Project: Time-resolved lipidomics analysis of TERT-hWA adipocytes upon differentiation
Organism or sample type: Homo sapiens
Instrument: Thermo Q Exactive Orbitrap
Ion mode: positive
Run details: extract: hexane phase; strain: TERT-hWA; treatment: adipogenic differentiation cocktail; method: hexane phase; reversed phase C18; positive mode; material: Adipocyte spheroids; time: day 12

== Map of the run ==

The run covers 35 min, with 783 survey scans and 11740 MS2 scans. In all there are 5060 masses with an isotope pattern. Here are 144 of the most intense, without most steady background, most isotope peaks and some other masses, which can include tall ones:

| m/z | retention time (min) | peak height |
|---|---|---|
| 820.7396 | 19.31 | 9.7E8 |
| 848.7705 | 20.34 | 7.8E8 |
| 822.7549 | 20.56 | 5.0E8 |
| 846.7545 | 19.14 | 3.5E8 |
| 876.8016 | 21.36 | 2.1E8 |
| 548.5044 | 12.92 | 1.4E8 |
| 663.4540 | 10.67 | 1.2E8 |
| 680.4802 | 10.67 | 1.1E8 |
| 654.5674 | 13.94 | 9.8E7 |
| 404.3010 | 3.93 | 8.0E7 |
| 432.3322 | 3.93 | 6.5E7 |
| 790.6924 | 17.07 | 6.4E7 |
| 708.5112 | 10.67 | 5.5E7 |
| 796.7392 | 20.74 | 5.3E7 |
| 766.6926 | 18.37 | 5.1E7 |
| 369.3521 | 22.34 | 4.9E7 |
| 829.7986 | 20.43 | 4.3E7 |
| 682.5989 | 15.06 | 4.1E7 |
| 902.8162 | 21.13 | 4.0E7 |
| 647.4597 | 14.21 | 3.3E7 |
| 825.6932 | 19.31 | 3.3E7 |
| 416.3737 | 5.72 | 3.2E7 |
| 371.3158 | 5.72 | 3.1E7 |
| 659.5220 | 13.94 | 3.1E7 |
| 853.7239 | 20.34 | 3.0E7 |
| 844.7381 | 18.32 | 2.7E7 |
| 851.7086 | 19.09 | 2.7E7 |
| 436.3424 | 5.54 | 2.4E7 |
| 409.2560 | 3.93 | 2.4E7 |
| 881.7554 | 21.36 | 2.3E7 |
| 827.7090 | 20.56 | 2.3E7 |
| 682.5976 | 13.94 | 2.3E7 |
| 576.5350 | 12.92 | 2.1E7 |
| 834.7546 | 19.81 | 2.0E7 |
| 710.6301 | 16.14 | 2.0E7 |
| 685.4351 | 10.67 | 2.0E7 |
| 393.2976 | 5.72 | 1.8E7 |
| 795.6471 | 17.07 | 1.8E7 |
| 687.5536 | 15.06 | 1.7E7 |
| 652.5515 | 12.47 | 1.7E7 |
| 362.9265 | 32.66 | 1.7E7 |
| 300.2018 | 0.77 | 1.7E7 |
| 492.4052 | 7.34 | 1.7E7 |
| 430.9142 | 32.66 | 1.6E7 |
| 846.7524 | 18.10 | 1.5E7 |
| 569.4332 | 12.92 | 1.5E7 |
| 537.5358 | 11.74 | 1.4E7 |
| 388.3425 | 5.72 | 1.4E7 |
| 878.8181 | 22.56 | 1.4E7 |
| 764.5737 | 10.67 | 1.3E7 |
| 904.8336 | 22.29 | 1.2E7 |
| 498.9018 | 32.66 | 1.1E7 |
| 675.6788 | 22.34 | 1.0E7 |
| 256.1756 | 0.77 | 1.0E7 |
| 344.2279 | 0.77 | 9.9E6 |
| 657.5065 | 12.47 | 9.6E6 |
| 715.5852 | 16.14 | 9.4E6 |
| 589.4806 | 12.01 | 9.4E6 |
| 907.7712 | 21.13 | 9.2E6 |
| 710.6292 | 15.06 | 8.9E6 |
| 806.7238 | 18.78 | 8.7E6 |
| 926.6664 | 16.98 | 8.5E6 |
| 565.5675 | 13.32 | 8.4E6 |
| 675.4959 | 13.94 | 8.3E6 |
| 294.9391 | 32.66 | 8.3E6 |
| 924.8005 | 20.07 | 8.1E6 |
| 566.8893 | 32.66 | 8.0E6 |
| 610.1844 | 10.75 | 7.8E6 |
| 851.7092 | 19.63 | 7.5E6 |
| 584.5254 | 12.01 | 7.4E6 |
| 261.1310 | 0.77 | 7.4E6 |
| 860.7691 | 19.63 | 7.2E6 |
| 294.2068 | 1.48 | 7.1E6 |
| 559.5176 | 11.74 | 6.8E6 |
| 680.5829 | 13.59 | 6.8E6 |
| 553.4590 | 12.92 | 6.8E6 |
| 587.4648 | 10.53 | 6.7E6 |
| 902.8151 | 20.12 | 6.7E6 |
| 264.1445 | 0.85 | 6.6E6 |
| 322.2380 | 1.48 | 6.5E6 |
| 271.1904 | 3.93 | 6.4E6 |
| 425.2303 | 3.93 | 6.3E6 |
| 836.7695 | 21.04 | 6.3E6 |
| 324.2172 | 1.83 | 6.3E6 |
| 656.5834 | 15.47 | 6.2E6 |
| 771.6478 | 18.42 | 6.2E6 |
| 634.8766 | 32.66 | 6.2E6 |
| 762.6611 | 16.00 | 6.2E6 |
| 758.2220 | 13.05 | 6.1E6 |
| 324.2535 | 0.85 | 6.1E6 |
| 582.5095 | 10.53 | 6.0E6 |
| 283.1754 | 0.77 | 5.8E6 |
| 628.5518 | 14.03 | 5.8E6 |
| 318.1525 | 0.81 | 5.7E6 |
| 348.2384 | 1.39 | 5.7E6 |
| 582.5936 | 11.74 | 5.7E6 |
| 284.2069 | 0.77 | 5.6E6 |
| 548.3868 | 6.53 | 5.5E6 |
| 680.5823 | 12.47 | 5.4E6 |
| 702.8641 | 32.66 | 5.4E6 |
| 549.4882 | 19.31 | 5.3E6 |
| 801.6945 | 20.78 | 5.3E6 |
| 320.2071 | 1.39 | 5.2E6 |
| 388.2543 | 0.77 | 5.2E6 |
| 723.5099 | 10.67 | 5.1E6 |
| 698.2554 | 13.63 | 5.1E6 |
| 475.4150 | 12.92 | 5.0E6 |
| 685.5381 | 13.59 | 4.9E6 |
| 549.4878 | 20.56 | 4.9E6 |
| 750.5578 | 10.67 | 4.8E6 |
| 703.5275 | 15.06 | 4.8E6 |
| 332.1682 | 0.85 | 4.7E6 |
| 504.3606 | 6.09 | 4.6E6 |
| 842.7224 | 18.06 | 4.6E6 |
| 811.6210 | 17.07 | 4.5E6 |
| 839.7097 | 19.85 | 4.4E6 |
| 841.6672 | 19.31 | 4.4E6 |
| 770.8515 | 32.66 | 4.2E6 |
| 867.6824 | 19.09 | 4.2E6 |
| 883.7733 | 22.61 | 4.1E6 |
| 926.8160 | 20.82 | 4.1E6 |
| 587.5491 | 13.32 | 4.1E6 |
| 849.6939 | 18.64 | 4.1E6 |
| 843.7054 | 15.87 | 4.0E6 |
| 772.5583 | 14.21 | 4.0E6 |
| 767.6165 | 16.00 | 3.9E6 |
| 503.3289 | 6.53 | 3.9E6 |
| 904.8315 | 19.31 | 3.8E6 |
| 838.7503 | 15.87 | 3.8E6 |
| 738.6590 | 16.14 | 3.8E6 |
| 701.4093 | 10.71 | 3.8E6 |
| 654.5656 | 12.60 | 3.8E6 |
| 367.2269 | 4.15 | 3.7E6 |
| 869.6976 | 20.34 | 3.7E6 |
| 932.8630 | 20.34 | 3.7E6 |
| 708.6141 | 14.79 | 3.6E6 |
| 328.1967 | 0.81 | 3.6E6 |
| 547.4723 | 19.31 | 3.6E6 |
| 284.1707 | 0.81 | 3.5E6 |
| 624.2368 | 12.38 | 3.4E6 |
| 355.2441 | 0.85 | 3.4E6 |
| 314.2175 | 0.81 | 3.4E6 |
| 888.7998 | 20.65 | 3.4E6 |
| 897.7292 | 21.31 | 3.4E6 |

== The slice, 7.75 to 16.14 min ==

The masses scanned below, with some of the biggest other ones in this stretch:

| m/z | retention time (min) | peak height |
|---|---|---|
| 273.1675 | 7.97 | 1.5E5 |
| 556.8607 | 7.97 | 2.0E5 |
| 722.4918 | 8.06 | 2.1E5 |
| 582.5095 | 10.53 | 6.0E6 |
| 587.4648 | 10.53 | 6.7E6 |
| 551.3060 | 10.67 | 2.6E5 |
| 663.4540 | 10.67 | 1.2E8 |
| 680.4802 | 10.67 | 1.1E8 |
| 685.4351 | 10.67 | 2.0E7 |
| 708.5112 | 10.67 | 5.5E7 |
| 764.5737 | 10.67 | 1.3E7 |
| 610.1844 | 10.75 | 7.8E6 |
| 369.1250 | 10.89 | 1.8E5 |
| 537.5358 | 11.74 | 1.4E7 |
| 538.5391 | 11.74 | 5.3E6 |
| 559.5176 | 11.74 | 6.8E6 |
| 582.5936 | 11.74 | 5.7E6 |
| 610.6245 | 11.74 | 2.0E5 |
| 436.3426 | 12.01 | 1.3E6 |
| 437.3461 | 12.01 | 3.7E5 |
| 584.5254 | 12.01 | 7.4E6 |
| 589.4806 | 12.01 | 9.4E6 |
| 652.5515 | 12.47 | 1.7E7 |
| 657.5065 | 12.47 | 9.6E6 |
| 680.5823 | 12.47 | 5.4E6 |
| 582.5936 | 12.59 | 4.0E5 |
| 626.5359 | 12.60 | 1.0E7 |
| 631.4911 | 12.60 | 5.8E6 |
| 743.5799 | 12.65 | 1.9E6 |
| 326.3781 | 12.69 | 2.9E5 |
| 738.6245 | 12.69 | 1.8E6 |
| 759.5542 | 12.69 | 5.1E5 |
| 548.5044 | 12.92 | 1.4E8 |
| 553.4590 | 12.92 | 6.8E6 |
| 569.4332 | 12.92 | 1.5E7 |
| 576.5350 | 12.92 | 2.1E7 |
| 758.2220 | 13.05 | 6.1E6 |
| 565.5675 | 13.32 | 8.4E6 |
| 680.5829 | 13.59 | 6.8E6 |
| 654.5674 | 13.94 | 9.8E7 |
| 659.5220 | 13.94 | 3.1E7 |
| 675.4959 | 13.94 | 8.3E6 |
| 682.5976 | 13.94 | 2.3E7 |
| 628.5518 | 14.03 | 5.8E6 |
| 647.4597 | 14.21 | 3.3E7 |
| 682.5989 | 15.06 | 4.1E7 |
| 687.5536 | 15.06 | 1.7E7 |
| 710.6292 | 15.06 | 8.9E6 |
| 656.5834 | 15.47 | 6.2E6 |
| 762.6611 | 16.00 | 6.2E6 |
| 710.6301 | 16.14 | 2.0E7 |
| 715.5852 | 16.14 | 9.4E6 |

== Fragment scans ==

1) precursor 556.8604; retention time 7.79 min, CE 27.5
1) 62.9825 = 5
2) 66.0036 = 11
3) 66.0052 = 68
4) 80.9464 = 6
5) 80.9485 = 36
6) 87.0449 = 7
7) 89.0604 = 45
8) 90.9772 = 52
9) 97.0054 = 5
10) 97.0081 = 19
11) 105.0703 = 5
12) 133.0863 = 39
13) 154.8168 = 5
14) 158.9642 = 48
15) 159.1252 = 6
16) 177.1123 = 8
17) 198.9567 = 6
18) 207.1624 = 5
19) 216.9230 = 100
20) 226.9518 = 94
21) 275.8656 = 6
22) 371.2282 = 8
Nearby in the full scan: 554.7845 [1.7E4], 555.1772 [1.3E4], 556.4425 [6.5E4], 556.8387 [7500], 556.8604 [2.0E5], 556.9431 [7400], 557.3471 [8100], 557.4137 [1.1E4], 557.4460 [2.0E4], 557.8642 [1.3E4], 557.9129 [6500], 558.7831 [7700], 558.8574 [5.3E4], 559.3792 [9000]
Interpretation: Likely inorganic or metal-containing ion.

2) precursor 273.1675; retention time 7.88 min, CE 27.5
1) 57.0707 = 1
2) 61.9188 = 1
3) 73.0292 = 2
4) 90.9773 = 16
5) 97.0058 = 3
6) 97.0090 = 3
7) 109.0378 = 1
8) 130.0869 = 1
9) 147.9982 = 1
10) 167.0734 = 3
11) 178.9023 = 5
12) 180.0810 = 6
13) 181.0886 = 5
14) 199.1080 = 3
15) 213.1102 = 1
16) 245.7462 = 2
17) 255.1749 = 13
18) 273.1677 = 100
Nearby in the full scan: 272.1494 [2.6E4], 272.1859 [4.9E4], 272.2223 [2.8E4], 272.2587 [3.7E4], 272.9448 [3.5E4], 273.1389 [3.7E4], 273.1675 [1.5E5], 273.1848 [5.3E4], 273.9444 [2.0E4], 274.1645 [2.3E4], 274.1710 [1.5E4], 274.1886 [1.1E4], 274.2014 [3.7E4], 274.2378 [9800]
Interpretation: Ion formula C12H26NaO5+; adduct and structure open. This ion alone may not settle the call. The spectrum may be mixed.

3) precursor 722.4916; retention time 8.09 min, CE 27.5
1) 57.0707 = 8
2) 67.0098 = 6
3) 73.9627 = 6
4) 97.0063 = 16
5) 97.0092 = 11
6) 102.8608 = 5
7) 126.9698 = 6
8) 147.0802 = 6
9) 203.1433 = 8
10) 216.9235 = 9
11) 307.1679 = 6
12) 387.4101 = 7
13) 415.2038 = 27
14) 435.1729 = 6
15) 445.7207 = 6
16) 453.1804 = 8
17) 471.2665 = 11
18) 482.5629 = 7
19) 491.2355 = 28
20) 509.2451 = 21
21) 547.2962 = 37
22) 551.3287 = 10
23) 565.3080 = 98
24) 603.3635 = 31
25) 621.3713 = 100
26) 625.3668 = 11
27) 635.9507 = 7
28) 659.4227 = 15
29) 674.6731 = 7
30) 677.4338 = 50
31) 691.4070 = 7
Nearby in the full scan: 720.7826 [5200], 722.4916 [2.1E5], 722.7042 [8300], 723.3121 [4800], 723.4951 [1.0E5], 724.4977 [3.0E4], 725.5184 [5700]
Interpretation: Losses from the precursor: C2H7N to 677.4338. By mass alone: 57.0707 C4H9+. No formula scored well. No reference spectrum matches.

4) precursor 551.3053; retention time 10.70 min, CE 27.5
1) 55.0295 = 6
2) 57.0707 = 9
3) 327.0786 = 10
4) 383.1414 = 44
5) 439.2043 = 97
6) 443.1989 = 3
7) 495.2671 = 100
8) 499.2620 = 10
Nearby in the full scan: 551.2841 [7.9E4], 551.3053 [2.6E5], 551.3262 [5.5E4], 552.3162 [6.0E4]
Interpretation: By mass alone: 57.0707 C4H9+, 55.0295 C2H3N2+. No formula scored well. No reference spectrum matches.

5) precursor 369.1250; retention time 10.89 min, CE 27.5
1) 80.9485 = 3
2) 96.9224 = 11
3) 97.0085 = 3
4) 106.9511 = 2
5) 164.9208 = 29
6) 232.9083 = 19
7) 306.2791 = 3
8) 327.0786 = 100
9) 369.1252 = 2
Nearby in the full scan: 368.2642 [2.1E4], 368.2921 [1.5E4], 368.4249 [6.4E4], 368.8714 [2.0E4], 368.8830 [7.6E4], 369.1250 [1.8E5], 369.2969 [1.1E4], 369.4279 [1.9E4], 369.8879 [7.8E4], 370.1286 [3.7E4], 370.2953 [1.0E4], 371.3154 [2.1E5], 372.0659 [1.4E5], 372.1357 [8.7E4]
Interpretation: Tentative composition C21H22O4P+. The call may need more than this one scan.
Structure candidates for C21H21O4P [M+H]+, most likely first:
  2-Isopropylphenyl diphenyl phosphate, CC(C)c1ccccc1OP(=O)(Oc1ccccc1)Oc1ccccc1: 0.10
  none of these: 0.90
Peak formulas, by exact mass:
  327.0786: C18H16O4P+
  369.1252: C21H22O4P+ (precursor)

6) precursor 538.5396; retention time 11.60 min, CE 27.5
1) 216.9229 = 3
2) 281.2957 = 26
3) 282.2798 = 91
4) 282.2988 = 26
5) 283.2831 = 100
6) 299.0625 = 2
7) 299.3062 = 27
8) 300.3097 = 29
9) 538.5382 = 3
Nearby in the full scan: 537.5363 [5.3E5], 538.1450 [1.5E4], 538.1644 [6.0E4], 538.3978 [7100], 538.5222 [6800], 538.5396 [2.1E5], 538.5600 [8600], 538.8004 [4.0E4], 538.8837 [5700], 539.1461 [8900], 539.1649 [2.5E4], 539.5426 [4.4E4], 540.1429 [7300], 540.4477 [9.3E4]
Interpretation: Ion formula C34H69N2O2+; adduct and structure open. What was isolated is the M+1 isotope of that ion.

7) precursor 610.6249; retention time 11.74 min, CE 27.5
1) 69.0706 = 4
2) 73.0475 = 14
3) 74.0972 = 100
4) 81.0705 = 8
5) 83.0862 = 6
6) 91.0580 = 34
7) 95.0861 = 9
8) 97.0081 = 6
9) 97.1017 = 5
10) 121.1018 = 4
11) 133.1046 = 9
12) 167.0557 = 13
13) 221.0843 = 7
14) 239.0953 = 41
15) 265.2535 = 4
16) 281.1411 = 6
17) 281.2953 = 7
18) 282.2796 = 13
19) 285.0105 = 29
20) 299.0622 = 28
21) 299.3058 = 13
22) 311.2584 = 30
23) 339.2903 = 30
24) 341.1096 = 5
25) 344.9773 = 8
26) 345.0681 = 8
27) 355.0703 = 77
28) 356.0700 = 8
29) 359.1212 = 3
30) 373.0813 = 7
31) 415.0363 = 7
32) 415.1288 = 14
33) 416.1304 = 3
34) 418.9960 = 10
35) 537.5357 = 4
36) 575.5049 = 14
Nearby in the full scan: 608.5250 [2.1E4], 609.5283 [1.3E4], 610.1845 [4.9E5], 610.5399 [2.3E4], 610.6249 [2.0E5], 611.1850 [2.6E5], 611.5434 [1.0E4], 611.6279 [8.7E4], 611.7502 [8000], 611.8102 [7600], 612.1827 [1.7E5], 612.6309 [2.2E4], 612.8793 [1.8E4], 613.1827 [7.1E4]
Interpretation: By mass alone: 97.1017 C7H13+, 95.0861 C7H11+, 83.0862 C6H11+, 81.0705 C6H9+, 74.0972 C4H12N+. No formula scored well. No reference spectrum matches. The spectrum may be mixed.

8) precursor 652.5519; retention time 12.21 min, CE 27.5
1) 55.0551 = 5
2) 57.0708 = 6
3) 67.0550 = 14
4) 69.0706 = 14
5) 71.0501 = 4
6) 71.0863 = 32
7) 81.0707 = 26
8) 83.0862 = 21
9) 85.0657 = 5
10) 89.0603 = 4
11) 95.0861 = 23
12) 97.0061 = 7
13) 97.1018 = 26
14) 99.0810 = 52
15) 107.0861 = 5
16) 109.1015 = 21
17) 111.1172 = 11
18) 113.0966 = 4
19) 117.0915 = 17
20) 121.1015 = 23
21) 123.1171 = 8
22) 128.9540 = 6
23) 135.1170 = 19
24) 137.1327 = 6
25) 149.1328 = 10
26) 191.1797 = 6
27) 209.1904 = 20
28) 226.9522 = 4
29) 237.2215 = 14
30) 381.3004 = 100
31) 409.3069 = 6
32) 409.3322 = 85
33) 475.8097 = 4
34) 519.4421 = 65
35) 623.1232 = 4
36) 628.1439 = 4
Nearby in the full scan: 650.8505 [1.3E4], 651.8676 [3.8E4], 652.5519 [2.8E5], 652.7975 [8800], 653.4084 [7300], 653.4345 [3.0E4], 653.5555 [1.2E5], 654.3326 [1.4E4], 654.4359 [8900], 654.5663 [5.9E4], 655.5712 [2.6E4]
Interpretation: Level 3: TG 36:2 | C39H70O6 | [M+NH4]+. Sum composition; the individual chains are not resolved.
Peak formulas, by exact mass:
  55.0551: C4H7+
  57.0708: C4H9+
  67.0550: C5H7+
  69.0706: C5H9+
  71.0501: C4H7O+
  71.0863: C5H11+
  81.0707: C6H9+
  83.0862: C6H11+
  85.0657: C5H9O+
  95.0861: C7H11+
  97.1018: C7H13+
  99.0810: C6H11O+
  107.0861: C8H11+
  109.1015: C8H13+
  111.1172: C8H15+
  117.0915: C6H13O2+
  121.1015: C9H13+
  123.1171: C9H15+
  135.1170: C10H15+
  137.1327: C10H17+
  149.1328: C11H17+
  191.1797: C14H23+
  209.1904: C14H25O+
  237.2215: C16H29O+
  381.3004: C23H41O4+
  409.3322: C25H45O4+
  519.4421: C33H59O4+

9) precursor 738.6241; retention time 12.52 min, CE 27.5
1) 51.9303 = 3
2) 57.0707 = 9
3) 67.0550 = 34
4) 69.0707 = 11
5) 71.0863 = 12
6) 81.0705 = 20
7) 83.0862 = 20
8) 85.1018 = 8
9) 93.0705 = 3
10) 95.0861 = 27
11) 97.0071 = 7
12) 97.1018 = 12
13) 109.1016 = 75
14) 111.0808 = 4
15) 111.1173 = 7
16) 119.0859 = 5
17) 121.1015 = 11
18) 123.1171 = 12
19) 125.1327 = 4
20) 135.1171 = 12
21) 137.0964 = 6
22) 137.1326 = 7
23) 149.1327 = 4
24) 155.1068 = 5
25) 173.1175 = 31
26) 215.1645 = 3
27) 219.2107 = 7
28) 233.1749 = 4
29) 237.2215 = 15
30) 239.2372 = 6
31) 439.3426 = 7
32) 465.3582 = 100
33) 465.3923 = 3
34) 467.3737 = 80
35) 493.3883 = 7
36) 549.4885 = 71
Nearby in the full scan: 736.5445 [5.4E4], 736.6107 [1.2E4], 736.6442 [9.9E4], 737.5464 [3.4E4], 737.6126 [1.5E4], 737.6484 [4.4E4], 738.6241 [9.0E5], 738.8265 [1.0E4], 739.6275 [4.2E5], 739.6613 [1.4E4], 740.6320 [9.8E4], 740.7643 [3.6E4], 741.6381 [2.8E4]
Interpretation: [M+NH4]+ of C44H80O7; a weak lead is CCCCCC=CCC=CCCCCCCCC(=O)OCC(CO)COC(=O)CCCC(=O)OC(CCCCCCCC)CCCCCCCC or something close to it.
Peak formulas, by exact mass:
  57.0707: C4H9+
  67.0550: C5H7+
  69.0707: C5H9+
  71.0863: C5H11+
  81.0705: C6H9+
  83.0862: C6H11+
  85.1018: C6H13+
  95.0861: C7H11+
  97.1018: C7H13+
  109.1016: C8H13+
  111.0808: C7H11O+
  111.1173: C8H15+
  119.0859: C9H11+
  121.1015: C9H13+
  123.1171: C9H15+
  135.1171: C10H15+
  137.0964: C9H13O+
  137.1326: C10H17+
  155.1068: C9H15O2+
  173.1175: C9H17O3+
  233.1749: C12H25O4+
  237.2215: C16H29O+
  239.2372: C16H31O+
  439.3426: C26H47O5+
  465.3582: C28H49O5+
  467.3737: C28H51O5+
  549.4885: C35H65O4+

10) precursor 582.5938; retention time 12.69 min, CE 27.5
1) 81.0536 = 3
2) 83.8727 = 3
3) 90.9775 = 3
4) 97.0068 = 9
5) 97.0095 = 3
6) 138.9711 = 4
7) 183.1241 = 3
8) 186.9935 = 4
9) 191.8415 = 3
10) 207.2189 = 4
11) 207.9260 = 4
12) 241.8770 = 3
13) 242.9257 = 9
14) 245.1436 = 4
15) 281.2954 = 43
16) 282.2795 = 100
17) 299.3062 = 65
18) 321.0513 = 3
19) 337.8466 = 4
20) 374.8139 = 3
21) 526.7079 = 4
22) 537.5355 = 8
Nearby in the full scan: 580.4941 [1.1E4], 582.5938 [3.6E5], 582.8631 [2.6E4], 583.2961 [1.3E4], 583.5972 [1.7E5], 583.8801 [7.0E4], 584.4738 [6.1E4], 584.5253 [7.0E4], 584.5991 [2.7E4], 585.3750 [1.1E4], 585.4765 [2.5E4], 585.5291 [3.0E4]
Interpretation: Candidate ion formulas, none certain: C36H76N3O2+, score 0.12. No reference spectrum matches.

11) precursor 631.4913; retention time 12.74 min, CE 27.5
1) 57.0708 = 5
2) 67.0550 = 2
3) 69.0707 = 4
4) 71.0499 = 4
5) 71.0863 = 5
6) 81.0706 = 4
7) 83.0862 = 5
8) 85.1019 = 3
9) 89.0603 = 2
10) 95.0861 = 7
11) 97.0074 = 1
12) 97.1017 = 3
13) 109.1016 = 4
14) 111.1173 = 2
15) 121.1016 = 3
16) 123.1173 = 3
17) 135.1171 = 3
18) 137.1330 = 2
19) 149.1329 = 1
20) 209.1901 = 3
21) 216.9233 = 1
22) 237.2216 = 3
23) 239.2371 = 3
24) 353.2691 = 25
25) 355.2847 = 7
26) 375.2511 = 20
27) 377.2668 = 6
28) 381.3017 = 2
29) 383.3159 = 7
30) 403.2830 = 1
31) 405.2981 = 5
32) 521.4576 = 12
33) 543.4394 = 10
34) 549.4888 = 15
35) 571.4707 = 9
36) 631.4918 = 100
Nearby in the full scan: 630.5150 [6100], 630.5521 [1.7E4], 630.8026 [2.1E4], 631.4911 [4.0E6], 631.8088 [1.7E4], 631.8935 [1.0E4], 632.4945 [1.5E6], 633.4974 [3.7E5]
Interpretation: Ion C37H68NaO6+, likely [M+Na]+ of C37H68O6; structure open. Class: Glycerolipids.
Peak formulas, by exact mass:
  57.0708: C4H9+
  67.0550: C5H7+
  69.0707: C5H9+
  71.0499: C4H7O+
  71.0863: C5H11+
  81.0706: C6H9+
  83.0862: C6H11+
  85.1019: C6H13+
  95.0861: C7H11+
  97.1017: C7H13+
  109.1016: C8H13+
  111.1173: C8H15+
  121.1016: C9H13+
  123.1173: C9H15+
  135.1171: C10H15+
  137.1330: C10H17+
  149.1329: C11H17+
  209.1901: C14H25O+
  237.2216: C16H29O+
  239.2371: C16H31O+
  375.2511: C21H36NaO4+
  377.2668: C21H38NaO4+
  381.3017: C23H41O4+
  403.2830: C23H40NaO4+
  405.2981: C23H42NaO4+
  543.4394: C33H60NaO4+
  571.4707: C35H64NaO4+
  631.4918: C37H68NaO6+ (precursor)

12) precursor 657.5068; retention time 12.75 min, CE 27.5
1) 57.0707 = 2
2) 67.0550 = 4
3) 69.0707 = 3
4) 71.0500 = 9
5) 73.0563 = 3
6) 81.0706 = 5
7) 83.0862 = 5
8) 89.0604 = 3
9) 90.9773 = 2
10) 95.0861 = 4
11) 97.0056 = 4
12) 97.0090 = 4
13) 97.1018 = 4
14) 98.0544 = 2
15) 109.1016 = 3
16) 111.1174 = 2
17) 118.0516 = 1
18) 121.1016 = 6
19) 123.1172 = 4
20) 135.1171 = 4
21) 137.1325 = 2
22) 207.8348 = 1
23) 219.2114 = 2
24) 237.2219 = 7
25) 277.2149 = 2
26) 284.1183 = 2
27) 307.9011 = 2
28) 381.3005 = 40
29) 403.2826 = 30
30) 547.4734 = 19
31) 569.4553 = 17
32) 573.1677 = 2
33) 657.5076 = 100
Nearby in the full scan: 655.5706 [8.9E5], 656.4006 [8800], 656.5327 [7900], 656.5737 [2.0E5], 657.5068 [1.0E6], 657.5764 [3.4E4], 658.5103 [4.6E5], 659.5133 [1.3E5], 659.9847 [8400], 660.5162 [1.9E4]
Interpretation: This mass peaks at the same time as that of scan 8, and the two masses fit one molecule, C39H70O6, as [M+NH4]+ there and [M+Na]+ here. So this ion is probably C39H70NaO6+.
Peak formulas, by exact mass:
  57.0707: C4H9+
  67.0550: C5H7+
  69.0707: C5H9+
  71.0500: C4H7O+
  81.0706: C6H9+
  83.0862: C6H11+
  95.0861: C7H11+
  97.1018: C7H13+
  109.1016: C8H13+
  111.1174: C8H15+
  121.1016: C9H13+
  123.1172: C9H15+
  135.1171: C10H15+
  137.1325: C10H17+
  219.2114: C16H27+
  237.2219: C16H29O+
  277.2149: C16H30NaO2+
  403.2826: C23H40NaO4+
  569.4553: C35H62NaO4+
  657.5076: C39H70NaO6+ (precursor)

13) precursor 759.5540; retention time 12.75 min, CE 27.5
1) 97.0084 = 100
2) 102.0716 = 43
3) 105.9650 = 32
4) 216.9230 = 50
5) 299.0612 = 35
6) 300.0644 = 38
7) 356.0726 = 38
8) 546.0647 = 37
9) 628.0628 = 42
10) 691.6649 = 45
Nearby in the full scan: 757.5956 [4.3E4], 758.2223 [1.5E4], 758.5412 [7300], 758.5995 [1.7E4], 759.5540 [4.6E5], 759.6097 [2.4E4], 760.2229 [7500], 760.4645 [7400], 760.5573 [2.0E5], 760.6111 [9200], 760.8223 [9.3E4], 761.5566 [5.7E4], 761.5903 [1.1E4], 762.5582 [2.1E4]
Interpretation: This mass peaks at the same time as that of scan 9, and together they fit one molecule, C44H80O7, as [M+NH4]+ there and [M+K]+ here. The ion is then C44H80KO7+.

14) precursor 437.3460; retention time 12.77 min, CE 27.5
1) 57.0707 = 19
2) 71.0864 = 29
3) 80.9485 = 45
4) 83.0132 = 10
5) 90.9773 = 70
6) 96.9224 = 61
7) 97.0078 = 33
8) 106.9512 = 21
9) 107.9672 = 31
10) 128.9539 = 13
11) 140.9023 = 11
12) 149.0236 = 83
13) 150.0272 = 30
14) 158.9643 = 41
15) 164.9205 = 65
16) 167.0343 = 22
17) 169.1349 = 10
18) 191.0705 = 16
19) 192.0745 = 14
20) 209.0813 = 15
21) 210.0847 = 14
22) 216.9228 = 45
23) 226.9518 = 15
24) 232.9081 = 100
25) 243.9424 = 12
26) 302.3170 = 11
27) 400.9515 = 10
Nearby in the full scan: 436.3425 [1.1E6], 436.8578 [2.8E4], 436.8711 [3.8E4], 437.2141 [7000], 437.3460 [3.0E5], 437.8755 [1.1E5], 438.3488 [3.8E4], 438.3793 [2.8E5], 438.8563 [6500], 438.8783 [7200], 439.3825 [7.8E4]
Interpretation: Ion formula C26H46NO4+; adduct and structure open. What was isolated is the M+1 isotope of that ion.

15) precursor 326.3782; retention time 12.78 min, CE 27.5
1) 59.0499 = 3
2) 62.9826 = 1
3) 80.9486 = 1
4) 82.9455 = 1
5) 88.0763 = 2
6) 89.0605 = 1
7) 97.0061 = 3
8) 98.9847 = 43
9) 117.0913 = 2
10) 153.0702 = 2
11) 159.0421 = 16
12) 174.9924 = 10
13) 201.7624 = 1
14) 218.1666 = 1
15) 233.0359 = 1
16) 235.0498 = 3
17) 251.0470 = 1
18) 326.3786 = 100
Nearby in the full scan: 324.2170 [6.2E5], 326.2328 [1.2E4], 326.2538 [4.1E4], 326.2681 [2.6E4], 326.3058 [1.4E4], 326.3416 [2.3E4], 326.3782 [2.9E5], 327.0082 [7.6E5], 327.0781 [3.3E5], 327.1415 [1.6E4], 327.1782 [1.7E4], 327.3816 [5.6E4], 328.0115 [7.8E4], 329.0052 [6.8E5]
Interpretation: Tentative composition C22H48N+.

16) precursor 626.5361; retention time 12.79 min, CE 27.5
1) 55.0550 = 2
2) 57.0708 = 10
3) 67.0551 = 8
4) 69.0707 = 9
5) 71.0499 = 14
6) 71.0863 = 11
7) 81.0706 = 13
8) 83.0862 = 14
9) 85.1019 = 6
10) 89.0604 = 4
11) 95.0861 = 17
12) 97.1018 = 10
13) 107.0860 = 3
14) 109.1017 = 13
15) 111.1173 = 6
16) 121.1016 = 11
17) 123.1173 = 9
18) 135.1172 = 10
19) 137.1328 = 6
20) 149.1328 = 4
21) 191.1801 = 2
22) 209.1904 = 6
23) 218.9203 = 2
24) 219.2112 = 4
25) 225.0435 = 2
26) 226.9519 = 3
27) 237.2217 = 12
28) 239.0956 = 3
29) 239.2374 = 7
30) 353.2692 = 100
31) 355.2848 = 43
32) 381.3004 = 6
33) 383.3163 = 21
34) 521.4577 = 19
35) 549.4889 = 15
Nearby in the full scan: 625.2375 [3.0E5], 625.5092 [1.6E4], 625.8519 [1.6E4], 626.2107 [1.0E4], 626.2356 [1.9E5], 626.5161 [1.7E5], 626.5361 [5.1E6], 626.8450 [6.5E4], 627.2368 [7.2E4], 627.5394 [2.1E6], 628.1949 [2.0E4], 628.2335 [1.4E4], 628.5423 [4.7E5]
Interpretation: Comes out with scan 11, and together they fit one molecule, C37H68O6, as [M+Na]+ there and [M+NH4]+ here. The ion is then C37H72NO6+.
Peak formulas, by exact mass:
  57.0708: C4H9+
  67.0551: C5H7+
  69.0707: C5H9+
  71.0499: C4H7O+
  71.0863: C5H11+
  81.0706: C6H9+
  83.0862: C6H11+
  85.1019: C6H13+
  95.0861: C7H11+
  97.1018: C7H13+
  109.1017: C8H13+
  111.1173: C8H15+
  121.1016: C9H13+
  123.1173: C9H15+
  135.1172: C10H15+
  137.1328: C10H17+
  209.1904: C14H25O+
  219.2112: C16H27+
  237.2217: C16H29O+
  239.2374: C16H31O+
  353.2692: C21H37O4+
  355.2848: C21H39O4+
  381.3004: C23H41O4+
  383.3163: C23H43O4+
  521.4577: C33H61O4+
  549.4889: C35H65O4+

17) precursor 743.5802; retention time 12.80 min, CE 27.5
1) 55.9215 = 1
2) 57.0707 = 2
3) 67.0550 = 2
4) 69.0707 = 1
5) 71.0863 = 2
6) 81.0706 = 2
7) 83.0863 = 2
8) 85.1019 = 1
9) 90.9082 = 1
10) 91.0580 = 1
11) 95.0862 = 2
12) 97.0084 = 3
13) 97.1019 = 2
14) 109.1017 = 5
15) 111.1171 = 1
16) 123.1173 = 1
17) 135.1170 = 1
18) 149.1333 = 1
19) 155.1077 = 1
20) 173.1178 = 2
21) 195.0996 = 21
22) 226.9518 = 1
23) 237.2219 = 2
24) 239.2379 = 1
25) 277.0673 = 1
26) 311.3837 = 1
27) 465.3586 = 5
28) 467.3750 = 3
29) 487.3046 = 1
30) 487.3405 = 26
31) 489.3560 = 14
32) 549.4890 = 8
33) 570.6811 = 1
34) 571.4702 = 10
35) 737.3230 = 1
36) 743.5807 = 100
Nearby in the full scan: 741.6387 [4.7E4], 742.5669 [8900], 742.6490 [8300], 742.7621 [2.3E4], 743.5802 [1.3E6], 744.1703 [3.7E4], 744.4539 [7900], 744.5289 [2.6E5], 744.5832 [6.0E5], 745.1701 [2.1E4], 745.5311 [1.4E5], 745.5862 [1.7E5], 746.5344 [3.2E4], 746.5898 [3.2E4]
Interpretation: This mass peaks at the same time as that of scan 9, and the two masses fit one molecule, C44H80O7, as [M+NH4]+ there and [M+Na]+ here. The ion is then C44H80NaO7+.
Peak formulas, by exact mass:
  57.0707: C4H9+
  67.0550: C5H7+
  71.0863: C5H11+
  81.0706: C6H9+
  83.0863: C6H11+
  85.1019: C6H13+
  95.0862: C7H11+
  97.1019: C7H13+
  109.1017: C8H13+
  123.1173: C9H15+
  173.1178: C9H17O3+
  195.0996: C9H16NaO3+
  237.2219: C16H29O+
  467.3750: C28H51O5+
  487.3046: C27H44NaO6+
  487.3405: C28H48NaO5+
  489.3560: C28H50NaO5+
  571.4702: C35H64NaO4+
  743.5807: C44H80NaO7+ (precursor)

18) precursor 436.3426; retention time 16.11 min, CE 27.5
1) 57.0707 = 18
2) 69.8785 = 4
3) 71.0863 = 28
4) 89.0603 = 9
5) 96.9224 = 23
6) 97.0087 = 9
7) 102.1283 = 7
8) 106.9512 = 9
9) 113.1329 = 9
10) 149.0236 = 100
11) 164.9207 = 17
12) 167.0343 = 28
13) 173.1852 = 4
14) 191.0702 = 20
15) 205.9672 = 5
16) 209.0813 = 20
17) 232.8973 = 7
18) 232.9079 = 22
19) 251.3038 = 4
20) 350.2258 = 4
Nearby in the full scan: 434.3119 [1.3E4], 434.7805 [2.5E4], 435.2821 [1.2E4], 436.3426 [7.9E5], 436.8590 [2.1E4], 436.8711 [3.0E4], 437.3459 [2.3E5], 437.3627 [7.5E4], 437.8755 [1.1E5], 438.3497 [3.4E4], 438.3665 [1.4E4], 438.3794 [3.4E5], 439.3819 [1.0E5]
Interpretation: [M+NH4]+ of C26H42O4; a weak lead is Diisononyl phthalate, CC(C)CCCCCCOC(=O)c1ccccc1C(=O)OCCCCCCC(C)C or something close to it.
Structure candidates for C26H42O4 [M+NH4]+, most likely first:
  Diisononyl phthalate, CC(C)CCCCCCOC(=O)c1ccccc1C(=O)OCCCCCCC(C)C: 0.33
  Dinonyl phthalate, CCCCCCCCCOC(=O)c1ccccc1C(=O)OCCCCCCCCC: 0.07
  Octyl decyl phthalate, CCCCCCCCCCOC(=O)c1ccccc1C(=O)OCCCCCCCC: 0.04
  none of these: 0.56
Peak formulas, by exact mass:
  57.0707: C4H9+
  71.0863: C5H11+
  113.1329: C8H17+
  149.0236: C8H5O3+
  167.0343: C8H7O4+
  191.0702: C11H11O3+
  209.0813: C11H13O4+

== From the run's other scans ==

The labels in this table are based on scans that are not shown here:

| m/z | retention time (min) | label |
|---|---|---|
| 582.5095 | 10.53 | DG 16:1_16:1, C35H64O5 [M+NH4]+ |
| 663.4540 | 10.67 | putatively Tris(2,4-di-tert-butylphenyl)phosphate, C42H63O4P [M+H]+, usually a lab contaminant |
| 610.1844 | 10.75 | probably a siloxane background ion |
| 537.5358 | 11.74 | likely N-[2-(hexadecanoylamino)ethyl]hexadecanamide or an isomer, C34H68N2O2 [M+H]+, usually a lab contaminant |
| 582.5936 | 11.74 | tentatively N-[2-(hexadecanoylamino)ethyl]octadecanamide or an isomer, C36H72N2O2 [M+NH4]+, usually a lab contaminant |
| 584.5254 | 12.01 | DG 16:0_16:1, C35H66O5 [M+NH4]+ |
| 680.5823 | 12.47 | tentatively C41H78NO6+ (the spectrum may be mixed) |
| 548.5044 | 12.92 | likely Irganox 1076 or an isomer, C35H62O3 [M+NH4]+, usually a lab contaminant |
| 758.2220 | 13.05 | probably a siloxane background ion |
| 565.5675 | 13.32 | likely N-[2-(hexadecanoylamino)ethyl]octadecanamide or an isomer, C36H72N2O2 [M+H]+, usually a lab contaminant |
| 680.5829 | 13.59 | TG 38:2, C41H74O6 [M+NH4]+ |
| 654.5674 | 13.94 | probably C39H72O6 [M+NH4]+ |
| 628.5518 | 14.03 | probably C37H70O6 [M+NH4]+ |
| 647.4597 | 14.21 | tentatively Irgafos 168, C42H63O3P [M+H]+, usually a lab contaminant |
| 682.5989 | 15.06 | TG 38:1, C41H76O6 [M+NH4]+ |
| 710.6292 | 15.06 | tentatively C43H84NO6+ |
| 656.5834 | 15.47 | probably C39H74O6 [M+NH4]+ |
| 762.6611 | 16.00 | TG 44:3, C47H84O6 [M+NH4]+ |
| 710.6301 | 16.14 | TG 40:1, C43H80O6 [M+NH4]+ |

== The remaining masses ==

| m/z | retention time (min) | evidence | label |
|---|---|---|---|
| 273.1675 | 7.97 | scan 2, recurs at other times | probably C12H26NaO5+ (the spectrum may be mixed) (perhaps background, or a peak's tail) |
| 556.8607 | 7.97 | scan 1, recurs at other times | probably an inorganic or metal-containing ion (perhaps background, or a peak's tail) |
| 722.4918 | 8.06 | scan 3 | unknown |
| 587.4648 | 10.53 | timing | probably [M+Na]+ of the molecule that gives 582.5095 (DG 16:1_16:1) |
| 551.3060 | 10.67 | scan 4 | unknown |
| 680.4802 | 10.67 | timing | probably [M+NH4]+ of the molecule that gives 663.4540 (putatively Tris(2,4-di-tert-butylphenyl)phosphate), usually a lab contaminant |
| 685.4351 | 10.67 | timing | probably [M+Na]+ of the molecule that gives 663.4540 (putatively Tris(2,4-di-tert-butylphenyl)phosphate), usually a lab contaminant |
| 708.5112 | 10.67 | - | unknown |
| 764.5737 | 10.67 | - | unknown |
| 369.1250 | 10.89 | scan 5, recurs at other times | tentatively C21H22O4P+ (perhaps background, or a peak's tail) |
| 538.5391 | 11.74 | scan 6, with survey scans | probably an isotope peak of 537.5358 |
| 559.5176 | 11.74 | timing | probably [M+Na]+ of the molecule that gives 537.5358 (likely N-[2-(hexadecanoylamino)ethyl]hexadecanamide or an isomer), usually a lab contaminant |
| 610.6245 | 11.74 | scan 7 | unknown |
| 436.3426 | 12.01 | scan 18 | tentatively Diisononyl phthalate or an isomer, C26H42O4 [M+NH4]+, usually a lab contaminant |
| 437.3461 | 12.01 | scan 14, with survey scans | probably an isotope peak of 436.3426 |
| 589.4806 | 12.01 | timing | probably [M+Na]+ of the molecule that gives 584.5254 (DG 16:0_16:1) |
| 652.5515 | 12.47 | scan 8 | TG 36:2, C39H70O6 [M+NH4]+ |
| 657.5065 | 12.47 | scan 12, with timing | probably [M+Na]+ of the molecule that gives 652.5515 (TG 36:2) |
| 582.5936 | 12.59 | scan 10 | unknown |
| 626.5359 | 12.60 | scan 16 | probably C37H68O6 [M+NH4]+ |
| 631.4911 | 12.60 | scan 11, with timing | probably [M+Na]+ of the molecule that gives 626.5359 (C37H68O6) |
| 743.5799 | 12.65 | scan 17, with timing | probably [M+Na]+ of the molecule that gives 738.6245 (C44H80O7) |
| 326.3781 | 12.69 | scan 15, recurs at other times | tentatively C22H48N+ (perhaps background, or a peak's tail) |
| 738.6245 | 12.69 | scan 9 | tentatively CCCCCC=CCC=CCCCCCCCC(=O)OCC(CO)COC(=O)CCCC(=O)OC(CCCCCCCC)CCCCCCCC or an isomer, C44H80O7 [M+NH4]+ |
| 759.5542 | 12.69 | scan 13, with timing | probably [M+K]+ of the molecule that gives 738.6245 (C44H80O7) |
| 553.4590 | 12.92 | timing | probably [M+Na]+ of the molecule that gives 548.5044 (likely Irganox 1076 or an isomer), usually a lab contaminant |
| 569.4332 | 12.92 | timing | probably [M+K]+ of the molecule that gives 548.5044 (likely Irganox 1076 or an isomer), usually a lab contaminant |
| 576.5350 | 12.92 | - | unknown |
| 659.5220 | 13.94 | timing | probably [M+Na]+ of the molecule that gives 654.5674 (C39H72O6) |
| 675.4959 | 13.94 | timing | probably [M+K]+ of the molecule that gives 654.5674 (C39H72O6) |
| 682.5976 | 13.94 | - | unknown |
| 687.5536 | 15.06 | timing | probably [M+Na]+ of the molecule that gives 682.5989 (TG 38:1) |
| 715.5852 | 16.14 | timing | probably [M+Na]+ of the molecule that gives 710.6301 (TG 40:1) |

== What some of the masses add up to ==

- At 10.53 min, 2 masses probably come from one molecule, DG 16:1_16:1 (C35H64O5): 582.5095 [M+NH4]+ and 587.4648 [M+Na]+.
- At 10.67 min, 3 masses probably come from one molecule, putatively Tris(2,4-di-tert-butylphenyl)phosphate (C42H63O4P), usually a lab contaminant: 663.4540 [M+H]+, 685.4351 [M+Na]+ and 680.4802 [M+NH4]+.
- At 11.74 min, 2 masses probably come from one molecule, likely N-[2-(hexadecanoylamino)ethyl]hexadecanamide or an isomer (C34H68N2O2), usually a lab contaminant: 537.5358 [M+H]+ and 559.5176 [M+Na]+.
- At 12.01 min, 2 masses probably come from one molecule, DG 16:0_16:1 (C35H66O5): 584.5254 [M+NH4]+ and 589.4806 [M+Na]+.
- At 12.47 min, 2 masses probably come from one molecule, TG 36:2 (C39H70O6): 652.5515 [M+NH4]+ and 657.5065 [M+Na]+.
- At 12.60 min, 2 masses probably come from one molecule, C37H68O6: 626.5359 [M+NH4]+ and 631.4911 [M+Na]+.
- At 12.69 min, 3 masses probably come from one molecule, tentatively CCCCCC=CCC=CCCCCCCCC(=O)OCC(CO)COC(=O)CCCC(=O)OC(CCCCCCCC)CCCCCCCC or an isomer (C44H80O7): 738.6245 [M+NH4]+, 743.5799 [M+Na]+ and 759.5542 [M+K]+.
- At 12.92 min, 3 masses probably come from one molecule, likely Irganox 1076 or an isomer (C35H62O3), usually a lab contaminant: 548.5044 [M+NH4]+, 553.4590 [M+Na]+ and 569.4332 [M+K]+.
- At 13.94 min, 3 masses probably come from one molecule, C39H72O6: 654.5674 [M+NH4]+, 659.5220 [M+Na]+ and 675.4959 [M+K]+.
- At 15.06 min, 2 masses probably come from one molecule, TG 38:1 (C41H76O6): 682.5989 [M+NH4]+ and 687.5536 [M+Na]+.
- At 16.14 min, 2 masses probably come from one molecule, TG 40:1 (C43H80O6): 710.6301 [M+NH4]+ and 715.5852 [M+Na]+.